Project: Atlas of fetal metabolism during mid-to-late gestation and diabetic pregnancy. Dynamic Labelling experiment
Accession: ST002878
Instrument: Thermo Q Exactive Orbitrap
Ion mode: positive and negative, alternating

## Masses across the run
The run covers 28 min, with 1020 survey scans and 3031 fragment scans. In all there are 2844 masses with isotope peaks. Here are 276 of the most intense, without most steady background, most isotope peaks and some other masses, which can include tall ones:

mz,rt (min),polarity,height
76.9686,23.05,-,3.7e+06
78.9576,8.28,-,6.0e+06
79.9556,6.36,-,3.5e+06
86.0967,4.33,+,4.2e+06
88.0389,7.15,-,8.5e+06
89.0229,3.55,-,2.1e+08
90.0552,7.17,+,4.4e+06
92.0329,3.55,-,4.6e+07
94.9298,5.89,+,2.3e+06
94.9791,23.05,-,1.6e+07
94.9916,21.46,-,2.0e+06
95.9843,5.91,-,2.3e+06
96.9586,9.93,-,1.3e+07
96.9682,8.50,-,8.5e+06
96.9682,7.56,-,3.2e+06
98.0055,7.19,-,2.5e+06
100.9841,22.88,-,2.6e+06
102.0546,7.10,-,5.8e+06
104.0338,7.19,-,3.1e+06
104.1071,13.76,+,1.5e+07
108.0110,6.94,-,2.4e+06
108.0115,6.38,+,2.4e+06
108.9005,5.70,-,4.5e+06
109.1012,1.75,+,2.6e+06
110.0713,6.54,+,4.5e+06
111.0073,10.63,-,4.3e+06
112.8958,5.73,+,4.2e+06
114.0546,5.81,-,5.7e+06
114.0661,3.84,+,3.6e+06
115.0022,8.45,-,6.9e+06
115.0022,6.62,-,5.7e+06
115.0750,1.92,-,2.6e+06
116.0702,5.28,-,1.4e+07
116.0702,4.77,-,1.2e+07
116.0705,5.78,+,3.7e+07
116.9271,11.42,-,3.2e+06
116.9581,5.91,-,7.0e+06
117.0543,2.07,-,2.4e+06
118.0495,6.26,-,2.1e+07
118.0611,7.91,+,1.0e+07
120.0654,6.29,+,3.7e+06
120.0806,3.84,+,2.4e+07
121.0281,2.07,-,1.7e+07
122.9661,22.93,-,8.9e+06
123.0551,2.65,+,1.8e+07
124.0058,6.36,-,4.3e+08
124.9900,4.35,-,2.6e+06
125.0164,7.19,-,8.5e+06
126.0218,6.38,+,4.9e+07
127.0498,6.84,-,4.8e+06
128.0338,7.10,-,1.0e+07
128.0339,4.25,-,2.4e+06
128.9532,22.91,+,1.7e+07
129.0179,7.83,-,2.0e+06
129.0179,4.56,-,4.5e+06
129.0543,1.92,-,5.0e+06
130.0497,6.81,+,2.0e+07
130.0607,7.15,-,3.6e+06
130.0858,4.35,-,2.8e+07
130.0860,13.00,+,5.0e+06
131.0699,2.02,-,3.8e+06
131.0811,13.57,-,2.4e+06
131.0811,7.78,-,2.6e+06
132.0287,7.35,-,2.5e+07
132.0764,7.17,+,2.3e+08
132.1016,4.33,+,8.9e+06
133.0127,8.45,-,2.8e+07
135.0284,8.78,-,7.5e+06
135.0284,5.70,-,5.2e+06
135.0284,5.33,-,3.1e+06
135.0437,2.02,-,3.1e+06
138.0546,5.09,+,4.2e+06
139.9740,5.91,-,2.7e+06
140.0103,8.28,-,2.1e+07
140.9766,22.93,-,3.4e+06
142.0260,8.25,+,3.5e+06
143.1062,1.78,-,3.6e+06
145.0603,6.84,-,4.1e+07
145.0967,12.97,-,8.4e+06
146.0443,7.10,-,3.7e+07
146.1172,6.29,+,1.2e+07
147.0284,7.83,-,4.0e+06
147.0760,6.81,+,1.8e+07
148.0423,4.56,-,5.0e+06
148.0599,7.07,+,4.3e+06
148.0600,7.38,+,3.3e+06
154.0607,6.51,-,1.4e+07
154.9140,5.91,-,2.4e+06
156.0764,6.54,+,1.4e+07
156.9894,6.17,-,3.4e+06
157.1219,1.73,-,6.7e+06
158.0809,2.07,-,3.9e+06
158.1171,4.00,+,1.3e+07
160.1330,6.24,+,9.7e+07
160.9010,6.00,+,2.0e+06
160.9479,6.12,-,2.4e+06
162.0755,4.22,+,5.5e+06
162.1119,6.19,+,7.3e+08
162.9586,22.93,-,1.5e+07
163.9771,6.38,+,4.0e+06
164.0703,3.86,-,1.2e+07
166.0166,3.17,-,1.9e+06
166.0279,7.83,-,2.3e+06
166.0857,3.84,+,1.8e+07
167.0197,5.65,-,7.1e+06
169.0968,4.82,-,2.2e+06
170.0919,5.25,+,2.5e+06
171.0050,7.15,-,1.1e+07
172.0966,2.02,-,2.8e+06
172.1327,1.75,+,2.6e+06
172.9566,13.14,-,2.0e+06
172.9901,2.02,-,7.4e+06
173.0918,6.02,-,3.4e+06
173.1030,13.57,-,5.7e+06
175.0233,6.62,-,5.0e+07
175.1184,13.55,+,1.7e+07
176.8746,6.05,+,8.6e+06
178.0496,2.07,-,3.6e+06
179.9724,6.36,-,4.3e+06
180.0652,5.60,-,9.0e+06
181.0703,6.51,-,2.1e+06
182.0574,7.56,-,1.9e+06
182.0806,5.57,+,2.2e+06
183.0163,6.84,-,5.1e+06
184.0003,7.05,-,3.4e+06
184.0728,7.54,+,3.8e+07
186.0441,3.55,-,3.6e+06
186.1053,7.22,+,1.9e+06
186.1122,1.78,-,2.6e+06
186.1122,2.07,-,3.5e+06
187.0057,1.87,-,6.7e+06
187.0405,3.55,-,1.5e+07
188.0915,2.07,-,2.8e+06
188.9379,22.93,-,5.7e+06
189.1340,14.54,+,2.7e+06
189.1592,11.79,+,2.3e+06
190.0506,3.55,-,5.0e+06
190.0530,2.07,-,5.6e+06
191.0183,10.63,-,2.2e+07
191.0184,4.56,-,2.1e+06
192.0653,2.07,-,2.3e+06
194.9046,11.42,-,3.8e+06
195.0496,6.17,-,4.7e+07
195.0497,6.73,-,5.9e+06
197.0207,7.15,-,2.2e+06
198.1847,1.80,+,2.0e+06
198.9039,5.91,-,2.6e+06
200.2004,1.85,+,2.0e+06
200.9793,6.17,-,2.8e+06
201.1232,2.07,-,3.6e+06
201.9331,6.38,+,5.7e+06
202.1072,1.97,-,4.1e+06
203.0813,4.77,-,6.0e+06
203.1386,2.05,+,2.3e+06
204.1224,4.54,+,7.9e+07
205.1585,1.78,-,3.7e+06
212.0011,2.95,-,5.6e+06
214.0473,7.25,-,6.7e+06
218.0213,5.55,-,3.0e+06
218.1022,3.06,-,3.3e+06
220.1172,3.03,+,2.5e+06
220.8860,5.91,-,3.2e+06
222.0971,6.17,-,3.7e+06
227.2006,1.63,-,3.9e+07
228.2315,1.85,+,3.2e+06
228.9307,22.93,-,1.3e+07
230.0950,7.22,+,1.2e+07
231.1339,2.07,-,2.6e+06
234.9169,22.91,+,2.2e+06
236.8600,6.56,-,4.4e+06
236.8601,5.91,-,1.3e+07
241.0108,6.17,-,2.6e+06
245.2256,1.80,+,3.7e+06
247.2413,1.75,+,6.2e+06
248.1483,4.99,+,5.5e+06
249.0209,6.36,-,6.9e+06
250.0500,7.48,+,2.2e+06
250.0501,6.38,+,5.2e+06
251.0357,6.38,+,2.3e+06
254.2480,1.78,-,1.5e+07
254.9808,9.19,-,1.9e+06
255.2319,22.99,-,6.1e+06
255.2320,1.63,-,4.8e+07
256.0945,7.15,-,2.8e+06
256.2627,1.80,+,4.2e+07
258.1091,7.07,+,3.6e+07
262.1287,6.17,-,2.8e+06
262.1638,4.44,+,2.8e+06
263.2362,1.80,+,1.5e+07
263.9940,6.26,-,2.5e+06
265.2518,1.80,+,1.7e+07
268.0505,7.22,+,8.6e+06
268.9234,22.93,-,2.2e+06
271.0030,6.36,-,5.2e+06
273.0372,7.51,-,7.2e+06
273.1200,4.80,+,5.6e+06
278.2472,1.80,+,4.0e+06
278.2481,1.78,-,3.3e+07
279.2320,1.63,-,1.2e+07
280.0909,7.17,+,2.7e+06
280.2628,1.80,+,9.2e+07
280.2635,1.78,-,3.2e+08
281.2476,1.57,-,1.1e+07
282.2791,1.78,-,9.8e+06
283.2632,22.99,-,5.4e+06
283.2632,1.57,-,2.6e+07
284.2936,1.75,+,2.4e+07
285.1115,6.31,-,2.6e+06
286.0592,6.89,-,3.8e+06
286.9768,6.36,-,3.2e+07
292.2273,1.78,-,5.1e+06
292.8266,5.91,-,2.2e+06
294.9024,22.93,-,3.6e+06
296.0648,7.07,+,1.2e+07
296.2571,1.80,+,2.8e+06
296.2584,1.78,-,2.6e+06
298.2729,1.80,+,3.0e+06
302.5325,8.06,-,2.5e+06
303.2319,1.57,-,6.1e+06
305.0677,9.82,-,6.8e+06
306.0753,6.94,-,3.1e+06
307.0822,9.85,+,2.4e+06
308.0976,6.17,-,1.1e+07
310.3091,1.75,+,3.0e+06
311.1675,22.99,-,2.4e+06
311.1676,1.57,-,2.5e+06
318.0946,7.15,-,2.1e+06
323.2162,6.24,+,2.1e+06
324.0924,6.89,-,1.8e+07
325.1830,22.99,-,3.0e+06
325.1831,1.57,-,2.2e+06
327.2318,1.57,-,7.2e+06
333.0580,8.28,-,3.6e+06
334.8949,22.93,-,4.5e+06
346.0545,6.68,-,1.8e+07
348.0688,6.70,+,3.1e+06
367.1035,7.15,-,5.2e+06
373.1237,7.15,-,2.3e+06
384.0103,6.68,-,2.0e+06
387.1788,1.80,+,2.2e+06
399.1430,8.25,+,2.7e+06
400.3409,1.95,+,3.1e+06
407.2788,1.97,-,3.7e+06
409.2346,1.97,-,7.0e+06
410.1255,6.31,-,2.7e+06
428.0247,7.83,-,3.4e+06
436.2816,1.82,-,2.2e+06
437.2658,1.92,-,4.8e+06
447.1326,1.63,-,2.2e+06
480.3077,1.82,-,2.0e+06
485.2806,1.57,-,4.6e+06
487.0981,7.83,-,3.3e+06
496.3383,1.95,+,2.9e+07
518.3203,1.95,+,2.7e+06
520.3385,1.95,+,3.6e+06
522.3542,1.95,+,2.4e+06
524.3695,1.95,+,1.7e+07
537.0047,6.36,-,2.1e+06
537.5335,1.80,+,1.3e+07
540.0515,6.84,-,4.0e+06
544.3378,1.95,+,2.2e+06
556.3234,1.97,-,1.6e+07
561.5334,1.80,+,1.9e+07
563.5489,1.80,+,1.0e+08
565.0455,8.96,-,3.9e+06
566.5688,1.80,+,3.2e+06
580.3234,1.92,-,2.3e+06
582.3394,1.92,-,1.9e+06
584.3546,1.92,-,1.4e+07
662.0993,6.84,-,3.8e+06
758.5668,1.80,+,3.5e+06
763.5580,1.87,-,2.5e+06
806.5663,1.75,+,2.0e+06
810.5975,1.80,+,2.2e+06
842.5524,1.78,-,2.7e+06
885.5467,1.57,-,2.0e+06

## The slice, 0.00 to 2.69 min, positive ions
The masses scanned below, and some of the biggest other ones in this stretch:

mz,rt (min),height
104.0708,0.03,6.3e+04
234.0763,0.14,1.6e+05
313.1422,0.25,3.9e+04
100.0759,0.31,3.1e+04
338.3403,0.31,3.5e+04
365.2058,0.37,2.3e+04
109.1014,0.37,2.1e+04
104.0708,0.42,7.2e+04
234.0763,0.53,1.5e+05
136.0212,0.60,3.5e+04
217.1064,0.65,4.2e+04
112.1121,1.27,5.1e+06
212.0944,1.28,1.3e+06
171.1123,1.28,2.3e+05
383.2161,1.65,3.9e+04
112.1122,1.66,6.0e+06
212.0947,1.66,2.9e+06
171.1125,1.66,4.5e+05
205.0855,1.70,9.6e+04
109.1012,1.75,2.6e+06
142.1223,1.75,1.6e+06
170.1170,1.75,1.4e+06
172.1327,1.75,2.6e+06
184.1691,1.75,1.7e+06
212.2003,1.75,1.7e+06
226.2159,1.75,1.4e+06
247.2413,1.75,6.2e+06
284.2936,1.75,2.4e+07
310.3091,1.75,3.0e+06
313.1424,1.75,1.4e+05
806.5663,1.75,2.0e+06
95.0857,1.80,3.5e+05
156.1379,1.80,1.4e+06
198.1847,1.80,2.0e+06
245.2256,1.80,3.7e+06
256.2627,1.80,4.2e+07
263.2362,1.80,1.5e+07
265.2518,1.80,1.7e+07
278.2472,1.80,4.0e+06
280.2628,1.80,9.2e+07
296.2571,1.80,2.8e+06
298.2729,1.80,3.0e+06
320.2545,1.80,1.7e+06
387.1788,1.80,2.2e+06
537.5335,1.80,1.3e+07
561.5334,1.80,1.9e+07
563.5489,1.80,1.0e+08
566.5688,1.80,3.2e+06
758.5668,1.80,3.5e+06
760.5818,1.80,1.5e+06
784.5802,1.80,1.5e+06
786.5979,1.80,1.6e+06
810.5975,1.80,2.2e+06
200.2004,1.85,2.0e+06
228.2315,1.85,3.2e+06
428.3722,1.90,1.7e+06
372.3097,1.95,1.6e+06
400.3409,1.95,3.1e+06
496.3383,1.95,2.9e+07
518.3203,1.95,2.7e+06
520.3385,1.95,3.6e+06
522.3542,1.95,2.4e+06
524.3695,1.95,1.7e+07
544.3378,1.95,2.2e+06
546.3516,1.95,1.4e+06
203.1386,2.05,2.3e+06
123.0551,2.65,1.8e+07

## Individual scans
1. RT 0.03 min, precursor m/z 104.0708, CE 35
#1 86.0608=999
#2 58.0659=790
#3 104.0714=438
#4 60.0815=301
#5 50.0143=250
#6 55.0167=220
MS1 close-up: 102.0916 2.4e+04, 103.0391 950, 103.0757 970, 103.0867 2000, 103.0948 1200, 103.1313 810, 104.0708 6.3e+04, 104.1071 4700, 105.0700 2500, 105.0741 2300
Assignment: Composition C4H10NO2+; not identified further. This scan alone may not settle the call. Estimated probability 0.94.
Ranked candidates for C4H9NO2 [M+H]+:
1-amino-1-hydroxybutan-2-one, CCC(=O)C(N)O, p=0.12
other, p=0.88
Fragment ions:
104.0714 C4H10NO2+ precursor
86.0608 C4H8NO+ loss of H2O
60.0815 C3H10N+ loss of CO2
58.0659 C3H8N+ loss of CH2O2
50.0143 C4H2+•

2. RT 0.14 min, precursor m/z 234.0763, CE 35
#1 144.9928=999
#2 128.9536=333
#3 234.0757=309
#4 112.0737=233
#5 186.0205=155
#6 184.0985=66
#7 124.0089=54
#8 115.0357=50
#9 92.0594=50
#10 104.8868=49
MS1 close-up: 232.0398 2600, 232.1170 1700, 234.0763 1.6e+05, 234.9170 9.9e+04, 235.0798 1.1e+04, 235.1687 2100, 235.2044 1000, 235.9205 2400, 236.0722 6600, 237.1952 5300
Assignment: Tentatively C[N+](C)(CCO)CCCS(=O)(=O)[O-] (C7H17NO4S, [M+Na]+). Estimated probability 0.51. Class: Organic sulfonic acids and derivatives.
Ranked candidates for C7H17NO4S [M+Na]+:
C[N+](C)(CCO)CCCS(=O)(=O)[O-], p=0.51
other, p=0.49
Fragment ions:
234.0757 C7H17NNaO4S+ precursor
144.9928 C3H6NaO3S+ loss of C4H11NO
115.0357 C3H8NaO3+
112.0737 C4H11NNaO+

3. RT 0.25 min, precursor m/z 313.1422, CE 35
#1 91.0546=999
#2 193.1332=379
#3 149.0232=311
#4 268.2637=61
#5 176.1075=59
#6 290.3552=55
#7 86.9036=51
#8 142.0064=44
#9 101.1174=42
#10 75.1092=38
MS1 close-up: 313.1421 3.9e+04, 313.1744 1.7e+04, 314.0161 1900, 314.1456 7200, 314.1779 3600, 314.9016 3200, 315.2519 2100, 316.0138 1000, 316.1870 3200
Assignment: Tentatively Benzyl butyl phthalate, CCCCOC(=O)c1ccccc1C(=O)OCc1ccccc1 or a related isomer (C19H20O4, [M+H]+). Estimated probability 0.63. Class: Benzene and substituted derivatives. This scan alone may not settle the call.
Fragment ions:
149.0232 C8H5O3+
91.0546 C7H7+

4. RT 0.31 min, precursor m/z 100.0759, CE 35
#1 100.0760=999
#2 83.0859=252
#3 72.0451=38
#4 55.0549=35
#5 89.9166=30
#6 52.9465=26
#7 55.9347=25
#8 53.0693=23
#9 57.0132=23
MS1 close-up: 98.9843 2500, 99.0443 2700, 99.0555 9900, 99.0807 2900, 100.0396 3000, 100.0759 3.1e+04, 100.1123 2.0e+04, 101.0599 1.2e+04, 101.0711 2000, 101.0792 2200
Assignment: Best ion formula, uncertain: C5H10NO+.

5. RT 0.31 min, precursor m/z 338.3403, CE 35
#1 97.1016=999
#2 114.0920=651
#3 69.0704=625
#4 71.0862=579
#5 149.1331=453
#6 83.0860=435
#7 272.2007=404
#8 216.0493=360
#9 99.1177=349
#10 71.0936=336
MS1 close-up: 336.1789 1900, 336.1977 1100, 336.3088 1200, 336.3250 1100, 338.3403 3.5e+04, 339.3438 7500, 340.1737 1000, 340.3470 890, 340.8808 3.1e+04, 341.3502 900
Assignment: Likely formula C22H43NO ([M+H]+, ion C22H44NO+). Estimated probability 0.70.
Fragment ions:
149.1331 C11H17+
114.0920 C6H12NO+
99.1177 C7H15+
97.1016 C7H13+
83.0860 C6H11+
71.0862 C5H11+
69.0704 C5H9+

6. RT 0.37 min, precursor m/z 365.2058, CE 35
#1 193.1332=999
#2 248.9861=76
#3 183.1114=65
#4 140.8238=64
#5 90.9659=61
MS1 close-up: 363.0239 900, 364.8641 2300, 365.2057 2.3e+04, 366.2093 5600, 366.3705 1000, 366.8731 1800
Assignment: Candidate ion formulas, none certain: C19H29N2O5+, score 0.16. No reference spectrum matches.

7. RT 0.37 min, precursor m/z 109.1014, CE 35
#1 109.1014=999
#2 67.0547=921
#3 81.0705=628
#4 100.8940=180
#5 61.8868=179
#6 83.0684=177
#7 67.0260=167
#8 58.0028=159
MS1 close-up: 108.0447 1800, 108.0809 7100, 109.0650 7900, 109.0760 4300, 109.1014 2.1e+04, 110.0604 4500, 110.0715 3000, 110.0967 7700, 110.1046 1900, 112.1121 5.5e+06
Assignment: Composition C8H13+; not identified further. This scan alone may not settle the call. Estimated probability 0.98.
Fragment ions:
109.1014 C8H13+ precursor
81.0705 C6H9+ loss of C2H4
67.0547 C5H7+ loss of C3H6

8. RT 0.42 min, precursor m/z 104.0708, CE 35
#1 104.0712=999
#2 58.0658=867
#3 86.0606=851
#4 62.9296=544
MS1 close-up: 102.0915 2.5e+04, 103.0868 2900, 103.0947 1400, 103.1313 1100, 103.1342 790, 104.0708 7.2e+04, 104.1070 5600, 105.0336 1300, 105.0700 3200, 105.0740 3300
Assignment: Likely formula C4H9NO2 ([M+H]+, ion C4H10NO2+). This scan alone may not settle the call. Estimated probability 0.78.
Ranked candidates for C4H9NO2 [M+H]+:
3-aminoisobutanoic acid, CC(CN)C(=O)O, p=0.24
Planothiocin A, CC(O)C(N)C=O, p=0.06
3-amino-2-hydroxybutanal, CC(N)C(O)C=O, p=0.04
other, p=0.66
Fragment ions:
104.0712 C4H10NO2+ precursor
86.0606 C4H8NO+ loss of H2O
58.0658 C3H8N+ loss of CH2O2

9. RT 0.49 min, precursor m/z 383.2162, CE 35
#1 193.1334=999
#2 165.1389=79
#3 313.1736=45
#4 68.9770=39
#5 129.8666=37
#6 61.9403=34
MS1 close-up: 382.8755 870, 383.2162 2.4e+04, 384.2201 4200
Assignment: By mass alone: 165.1389 C10H17N2+. Candidate ion formulas, none certain: C19H31N2O6+, score 0.35. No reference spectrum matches.

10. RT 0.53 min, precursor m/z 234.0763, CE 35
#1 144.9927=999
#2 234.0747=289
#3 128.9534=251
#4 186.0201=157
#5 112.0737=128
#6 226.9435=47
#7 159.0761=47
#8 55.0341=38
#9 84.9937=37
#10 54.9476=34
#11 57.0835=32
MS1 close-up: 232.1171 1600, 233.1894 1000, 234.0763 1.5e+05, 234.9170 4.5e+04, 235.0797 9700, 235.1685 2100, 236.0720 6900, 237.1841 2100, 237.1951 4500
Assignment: Tentatively C[N+](C)(CCO)CCCS(=O)(=O)[O-] (C7H17NO4S, [M+Na]+). Estimated probability 0.51. Class: Organic sulfonic acids and derivatives.
Ranked candidates for C7H17NO4S [M+Na]+:
C[N+](C)(CCO)CCCS(=O)(=O)[O-], p=0.51
other, p=0.49
Fragment ions:
234.0747 C7H17NNaO4S+ precursor
144.9927 C3H6NaO3S+ loss of C4H11NO
112.0737 C4H11NNaO+

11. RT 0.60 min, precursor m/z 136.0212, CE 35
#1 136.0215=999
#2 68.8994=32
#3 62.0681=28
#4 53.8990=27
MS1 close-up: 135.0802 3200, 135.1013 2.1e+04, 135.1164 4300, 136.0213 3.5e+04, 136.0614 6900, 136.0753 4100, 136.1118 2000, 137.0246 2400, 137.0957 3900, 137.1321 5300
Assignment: Best ion formula, uncertain: C7H6NS+.

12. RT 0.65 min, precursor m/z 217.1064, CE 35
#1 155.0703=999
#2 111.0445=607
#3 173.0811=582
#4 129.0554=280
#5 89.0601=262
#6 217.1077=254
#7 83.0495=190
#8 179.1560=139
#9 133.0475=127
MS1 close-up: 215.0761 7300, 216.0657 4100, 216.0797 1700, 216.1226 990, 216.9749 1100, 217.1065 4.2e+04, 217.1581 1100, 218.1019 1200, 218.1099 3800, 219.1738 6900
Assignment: Tentatively Lactone G (AA-DEG), O=C1CCCCC(=O)OCCOCCO1 or a related isomer (C10H16O5, [M+H]+). Estimated probability 0.60.
Ranked candidates for C10H16O5 [M+H]+:
Lactone G (AA-DEG), O=C1CCCCC(=O)OCCOCCO1, p=0.30
other, p=0.70
Fragment ions:
217.1077 C10H17O5+ precursor
173.0811 C8H13O4+ loss of C2H4O
155.0703 C8H11O3+ loss of C2H6O2
129.0554 C6H9O3+ loss of C4H8O2
111.0445 C6H7O2+
89.0601 C4H9O2+
83.0495 C5H7O+

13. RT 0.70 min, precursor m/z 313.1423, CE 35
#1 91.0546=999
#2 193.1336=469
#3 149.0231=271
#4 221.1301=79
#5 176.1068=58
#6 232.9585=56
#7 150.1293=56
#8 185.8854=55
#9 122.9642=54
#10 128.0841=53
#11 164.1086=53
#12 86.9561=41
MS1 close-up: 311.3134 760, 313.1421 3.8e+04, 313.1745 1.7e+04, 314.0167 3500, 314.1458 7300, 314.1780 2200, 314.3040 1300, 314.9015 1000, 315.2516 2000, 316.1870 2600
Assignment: [M+H]+ of C19H20O4; probably Benzyl butyl phthalate, CCCCOC(=O)c1ccccc1C(=O)OCc1ccccc1 or a near isomer. Estimated probability 0.80. Class: Benzene and substituted derivatives. This scan alone may not settle the call.
Fragment ions:
149.0231 C8H5O3+
91.0546 C7H7+

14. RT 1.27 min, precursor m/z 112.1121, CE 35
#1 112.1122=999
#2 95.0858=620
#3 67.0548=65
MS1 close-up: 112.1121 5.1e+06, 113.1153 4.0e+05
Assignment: Composition C7H14N+; not identified further. Estimated probability 1.00.
Fragment ions:
112.1122 C7H14N+ precursor
95.0858 C7H11+ loss of NH3
67.0548 C5H7+ loss of C2H7N

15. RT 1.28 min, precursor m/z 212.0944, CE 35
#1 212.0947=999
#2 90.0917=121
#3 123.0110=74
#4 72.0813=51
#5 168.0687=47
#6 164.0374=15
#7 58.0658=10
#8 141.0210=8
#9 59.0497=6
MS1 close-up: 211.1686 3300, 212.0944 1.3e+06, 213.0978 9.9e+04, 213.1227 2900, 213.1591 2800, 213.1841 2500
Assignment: Composition C7H18NO4S+; not identified further. Estimated probability 1.00. Class: Organic sulfonic acids and derivatives.
Fragment ions:
212.0947 C7H18NO4S+ precursor
168.0687 C5H14NO3S+ loss of C2H4O
164.0374 C5H10NO3S+
141.0210 C3H9O4S+ loss of C4H9N
123.0110 C3H7O3S+ loss of C4H11NO
90.0917 C4H12NO+
72.0813 C4H10N+
59.0497 C3H7O+
58.0658 C3H8N+

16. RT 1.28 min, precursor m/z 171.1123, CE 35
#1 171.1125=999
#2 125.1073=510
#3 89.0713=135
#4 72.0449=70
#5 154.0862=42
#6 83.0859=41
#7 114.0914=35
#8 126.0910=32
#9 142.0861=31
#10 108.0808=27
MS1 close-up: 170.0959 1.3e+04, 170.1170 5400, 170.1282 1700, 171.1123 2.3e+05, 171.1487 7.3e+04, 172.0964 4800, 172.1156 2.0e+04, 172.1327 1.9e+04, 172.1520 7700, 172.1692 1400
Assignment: Composition C8H15N2O2+; not identified further. Estimated probability 0.99.
Fragment ions:
171.1125 C8H15N2O2+ precursor
154.0862 C8H12NO2+ loss of NH3
142.0861 C7H12NO2+ loss of CH3N
126.0910 C7H12NO+ loss of CH3NO
125.1073 C7H13N2+ loss of CH2O2
114.0914 C6H12NO+ loss of C2H3NO
108.0808 C7H10N+ loss of CH5NO2
89.0713 C3H9N2O+ loss of C5H6O
83.0859 C6H11+ loss of C2H4N2O2
72.0449 C3H6NO+ loss of C5H9NO

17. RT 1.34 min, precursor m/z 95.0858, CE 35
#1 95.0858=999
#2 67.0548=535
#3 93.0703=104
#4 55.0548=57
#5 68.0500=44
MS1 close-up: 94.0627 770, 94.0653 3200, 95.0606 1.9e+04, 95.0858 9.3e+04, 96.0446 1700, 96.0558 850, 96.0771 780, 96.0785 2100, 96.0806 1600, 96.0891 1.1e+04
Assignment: Composition C7H11+; not identified further. Estimated probability 1.00.
Fragment ions:
95.0858 C7H11+ precursor
67.0548 C5H7+ loss of C2H4
55.0548 C4H7+ loss of C3H4

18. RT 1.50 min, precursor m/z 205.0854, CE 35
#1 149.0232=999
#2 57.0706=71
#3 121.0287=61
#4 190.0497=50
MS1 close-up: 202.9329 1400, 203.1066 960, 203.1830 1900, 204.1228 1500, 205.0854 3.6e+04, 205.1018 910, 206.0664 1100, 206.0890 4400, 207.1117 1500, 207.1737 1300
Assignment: Composition C12H13O3+; not identified further. Estimated probability 1.00. Class: Benzene and substituted derivatives.
Ranked candidates for C12H14O4 [M+H-H2O]+:
Monobutyl phthalate, CCCCOC(=O)c1ccccc1C(=O)O, p=0.27
other, p=0.73
Fragment ions:
149.0232 C8H5O3+ loss of C4H8
121.0287 C7H5O2+ loss of C5H8O
57.0706 C4H9+

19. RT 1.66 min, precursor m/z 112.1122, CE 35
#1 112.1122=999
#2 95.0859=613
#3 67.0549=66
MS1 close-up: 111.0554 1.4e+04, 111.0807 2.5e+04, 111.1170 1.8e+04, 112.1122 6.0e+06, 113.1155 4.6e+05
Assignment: Composition C7H14N+; not identified further. Estimated probability 1.00.
Fragment ions:
112.1122 C7H14N+ precursor
95.0859 C7H11+ loss of NH3
67.0549 C5H7+ loss of C2H7N

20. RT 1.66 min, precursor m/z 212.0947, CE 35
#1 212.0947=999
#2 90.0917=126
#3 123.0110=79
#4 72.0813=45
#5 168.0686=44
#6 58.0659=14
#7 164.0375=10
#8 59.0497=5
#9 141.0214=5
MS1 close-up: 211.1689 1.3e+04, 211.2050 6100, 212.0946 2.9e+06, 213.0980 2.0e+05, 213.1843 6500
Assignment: Composition C7H18NO4S+; not identified further. Estimated probability 1.00. Class: Organic sulfonic acids and derivatives.
Fragment ions:
212.0947 C7H18NO4S+ precursor
168.0686 C5H14NO3S+ loss of C2H4O
164.0375 C5H10NO3S+
141.0214 C3H9O4S+ loss of C4H9N
123.0110 C3H7O3S+ loss of C4H11NO
90.0917 C4H12NO+
72.0813 C4H10N+
59.0497 C3H7O+
58.0659 C3H8N+

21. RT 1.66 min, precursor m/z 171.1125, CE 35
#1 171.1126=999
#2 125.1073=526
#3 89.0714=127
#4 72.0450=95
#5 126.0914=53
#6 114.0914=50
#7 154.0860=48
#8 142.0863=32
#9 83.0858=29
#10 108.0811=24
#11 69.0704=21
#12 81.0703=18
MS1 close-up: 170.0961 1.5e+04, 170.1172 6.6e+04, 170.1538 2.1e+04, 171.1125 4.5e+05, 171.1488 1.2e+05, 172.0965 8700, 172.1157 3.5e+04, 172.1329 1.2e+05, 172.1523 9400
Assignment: Composition C8H15N2O2+; not identified further. Estimated probability 0.99.
Fragment ions:
171.1126 C8H15N2O2+ precursor
154.0860 C8H12NO2+ loss of NH3
142.0863 C7H12NO2+ loss of CH3N
126.0914 C7H12NO+ loss of CH3NO
125.1073 C7H13N2+ loss of CH2O2
114.0914 C6H12NO+ loss of C2H3NO
108.0811 C7H10N+ loss of CH5NO2
89.0714 C3H9N2O+ loss of C5H6O
83.0858 C6H11+ loss of C2H4N2O2
72.0450 C3H6NO+ loss of C5H9NO

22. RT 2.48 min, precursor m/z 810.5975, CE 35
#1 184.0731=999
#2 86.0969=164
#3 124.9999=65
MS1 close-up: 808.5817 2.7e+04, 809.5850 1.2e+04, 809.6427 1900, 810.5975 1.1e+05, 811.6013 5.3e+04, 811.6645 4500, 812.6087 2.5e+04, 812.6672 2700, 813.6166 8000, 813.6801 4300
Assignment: [M+H]+ of PC 38:4, C46H84NO8P (rule-based lipid annotation). Only the total of carbons and double bonds is known.
Fragment ions:
184.0731 C5H15NO4P+
124.9999 C2H6O4P+
86.0969 C5H12N+

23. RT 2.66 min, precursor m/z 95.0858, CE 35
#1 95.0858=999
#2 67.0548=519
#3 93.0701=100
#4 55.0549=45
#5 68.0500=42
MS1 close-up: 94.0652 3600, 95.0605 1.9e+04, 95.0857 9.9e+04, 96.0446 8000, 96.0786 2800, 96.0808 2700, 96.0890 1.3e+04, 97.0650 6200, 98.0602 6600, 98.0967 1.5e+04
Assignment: Composition C7H11+; not identified further. Estimated probability 0.99.
Fragment ions:
95.0858 C7H11+ precursor
67.0548 C5H7+ loss of C2H4
55.0549 C4H7+ loss of C3H4

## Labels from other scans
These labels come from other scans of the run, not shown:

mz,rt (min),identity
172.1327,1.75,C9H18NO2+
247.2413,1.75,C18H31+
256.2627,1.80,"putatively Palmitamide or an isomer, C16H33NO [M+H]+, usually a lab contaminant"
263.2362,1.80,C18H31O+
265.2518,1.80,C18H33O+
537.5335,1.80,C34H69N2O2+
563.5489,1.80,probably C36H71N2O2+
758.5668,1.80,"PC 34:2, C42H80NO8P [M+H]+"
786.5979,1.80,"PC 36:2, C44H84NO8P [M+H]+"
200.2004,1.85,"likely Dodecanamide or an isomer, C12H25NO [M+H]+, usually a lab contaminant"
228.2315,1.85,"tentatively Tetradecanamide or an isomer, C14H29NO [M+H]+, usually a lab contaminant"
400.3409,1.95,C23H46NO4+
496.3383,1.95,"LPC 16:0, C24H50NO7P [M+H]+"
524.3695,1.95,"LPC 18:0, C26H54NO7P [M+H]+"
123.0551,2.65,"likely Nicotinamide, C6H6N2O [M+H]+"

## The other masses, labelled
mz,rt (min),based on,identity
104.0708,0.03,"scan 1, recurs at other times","probably C4H10NO2+ (perhaps background, or a peak's tail)"
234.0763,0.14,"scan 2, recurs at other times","tentatively C[N+](C)(CCO)CCCS(=O)(=O)[O-], C7H17NO4S [M+Na]+, usually a lab contaminant (perhaps background, or a peak's tail)"
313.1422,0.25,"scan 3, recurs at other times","tentatively Benzyl butyl phthalate or an isomer, C19H20O4 [M+H]+, usually a lab contaminant (perhaps background, or a peak's tail)"
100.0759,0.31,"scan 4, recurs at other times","tentatively C5H10NO+ (perhaps background, or a peak's tail)"
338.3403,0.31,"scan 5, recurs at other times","probably C22H43NO [M+H]+ (perhaps background, or a peak's tail)"
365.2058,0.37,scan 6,no label
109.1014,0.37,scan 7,probably C8H13+
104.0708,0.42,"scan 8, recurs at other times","probably C4H9NO2 [M+H]+ (perhaps background, or a peak's tail)"
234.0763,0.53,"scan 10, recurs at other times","tentatively C[N+](C)(CCO)CCCS(=O)(=O)[O-], C7H17NO4S [M+Na]+, usually a lab contaminant (perhaps background, or a peak's tail)"
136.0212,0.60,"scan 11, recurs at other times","tentatively C7H6NS+ (perhaps background, or a peak's tail)"
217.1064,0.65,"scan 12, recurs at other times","tentatively Lactone G (AA-DEG) or an isomer, C10H16O5 [M+H]+, usually a lab contaminant (perhaps background, or a peak's tail)"
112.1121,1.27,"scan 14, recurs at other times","C7H14N+ (perhaps background, or a peak's tail)"
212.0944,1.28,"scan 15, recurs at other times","C7H18NO4S+ (perhaps background, or a peak's tail)"
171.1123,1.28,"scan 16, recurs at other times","C8H15N2O2+ (perhaps background, or a peak's tail)"
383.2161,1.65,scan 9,no label
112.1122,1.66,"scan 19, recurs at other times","C7H14N+ (perhaps background, or a peak's tail)"
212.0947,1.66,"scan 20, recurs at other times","C7H18NO4S+ (perhaps background, or a peak's tail)"
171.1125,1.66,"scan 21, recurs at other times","C8H15N2O2+ (perhaps background, or a peak's tail)"
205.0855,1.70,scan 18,C12H13O3+
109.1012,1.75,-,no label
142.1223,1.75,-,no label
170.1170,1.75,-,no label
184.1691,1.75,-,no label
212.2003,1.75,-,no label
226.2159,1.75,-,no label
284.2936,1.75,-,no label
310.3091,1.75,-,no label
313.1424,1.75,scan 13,"likely Benzyl butyl phthalate or an isomer, C19H20O4 [M+H]+, usually a lab contaminant"
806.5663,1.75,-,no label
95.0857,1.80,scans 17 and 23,C7H11+
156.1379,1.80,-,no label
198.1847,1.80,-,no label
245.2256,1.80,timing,probably [M+H-H2O]+ of the molecule that gives 263.2362 (C18H30O)
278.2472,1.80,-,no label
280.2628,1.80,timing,probably [M+NH4]+ of the molecule that gives 263.2362 (C18H30O)
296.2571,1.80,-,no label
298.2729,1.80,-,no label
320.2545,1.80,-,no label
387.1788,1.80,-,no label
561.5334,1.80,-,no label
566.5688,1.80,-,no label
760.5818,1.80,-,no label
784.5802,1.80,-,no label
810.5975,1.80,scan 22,"PC 38:4, C46H84NO8P [M+H]+"
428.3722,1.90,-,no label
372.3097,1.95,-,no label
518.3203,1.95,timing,probably [M+Na]+ of the molecule that gives 496.3383 (LPC 16:0)
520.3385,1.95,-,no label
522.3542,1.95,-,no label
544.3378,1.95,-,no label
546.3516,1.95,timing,probably [M+Na]+ of the molecule that gives 524.3695 (LPC 18:0)
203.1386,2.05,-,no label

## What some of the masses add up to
- At 1.80 min, 3 masses probably come from one molecule, C18H30O: 263.2362 [M+H]+, 280.2628 [M+NH4]+ and 245.2256 [M+H-H2O]+.
- At 1.95 min, 2 masses probably come from one molecule, LPC 16:0 (C24H50NO7P): 496.3383 [M+H]+ and 518.3203 [M+Na]+.
- At 1.95 min, 2 masses probably come from one molecule, LPC 18:0 (C26H54NO7P): 524.3695 [M+H]+ and 546.3516 [M+Na]+.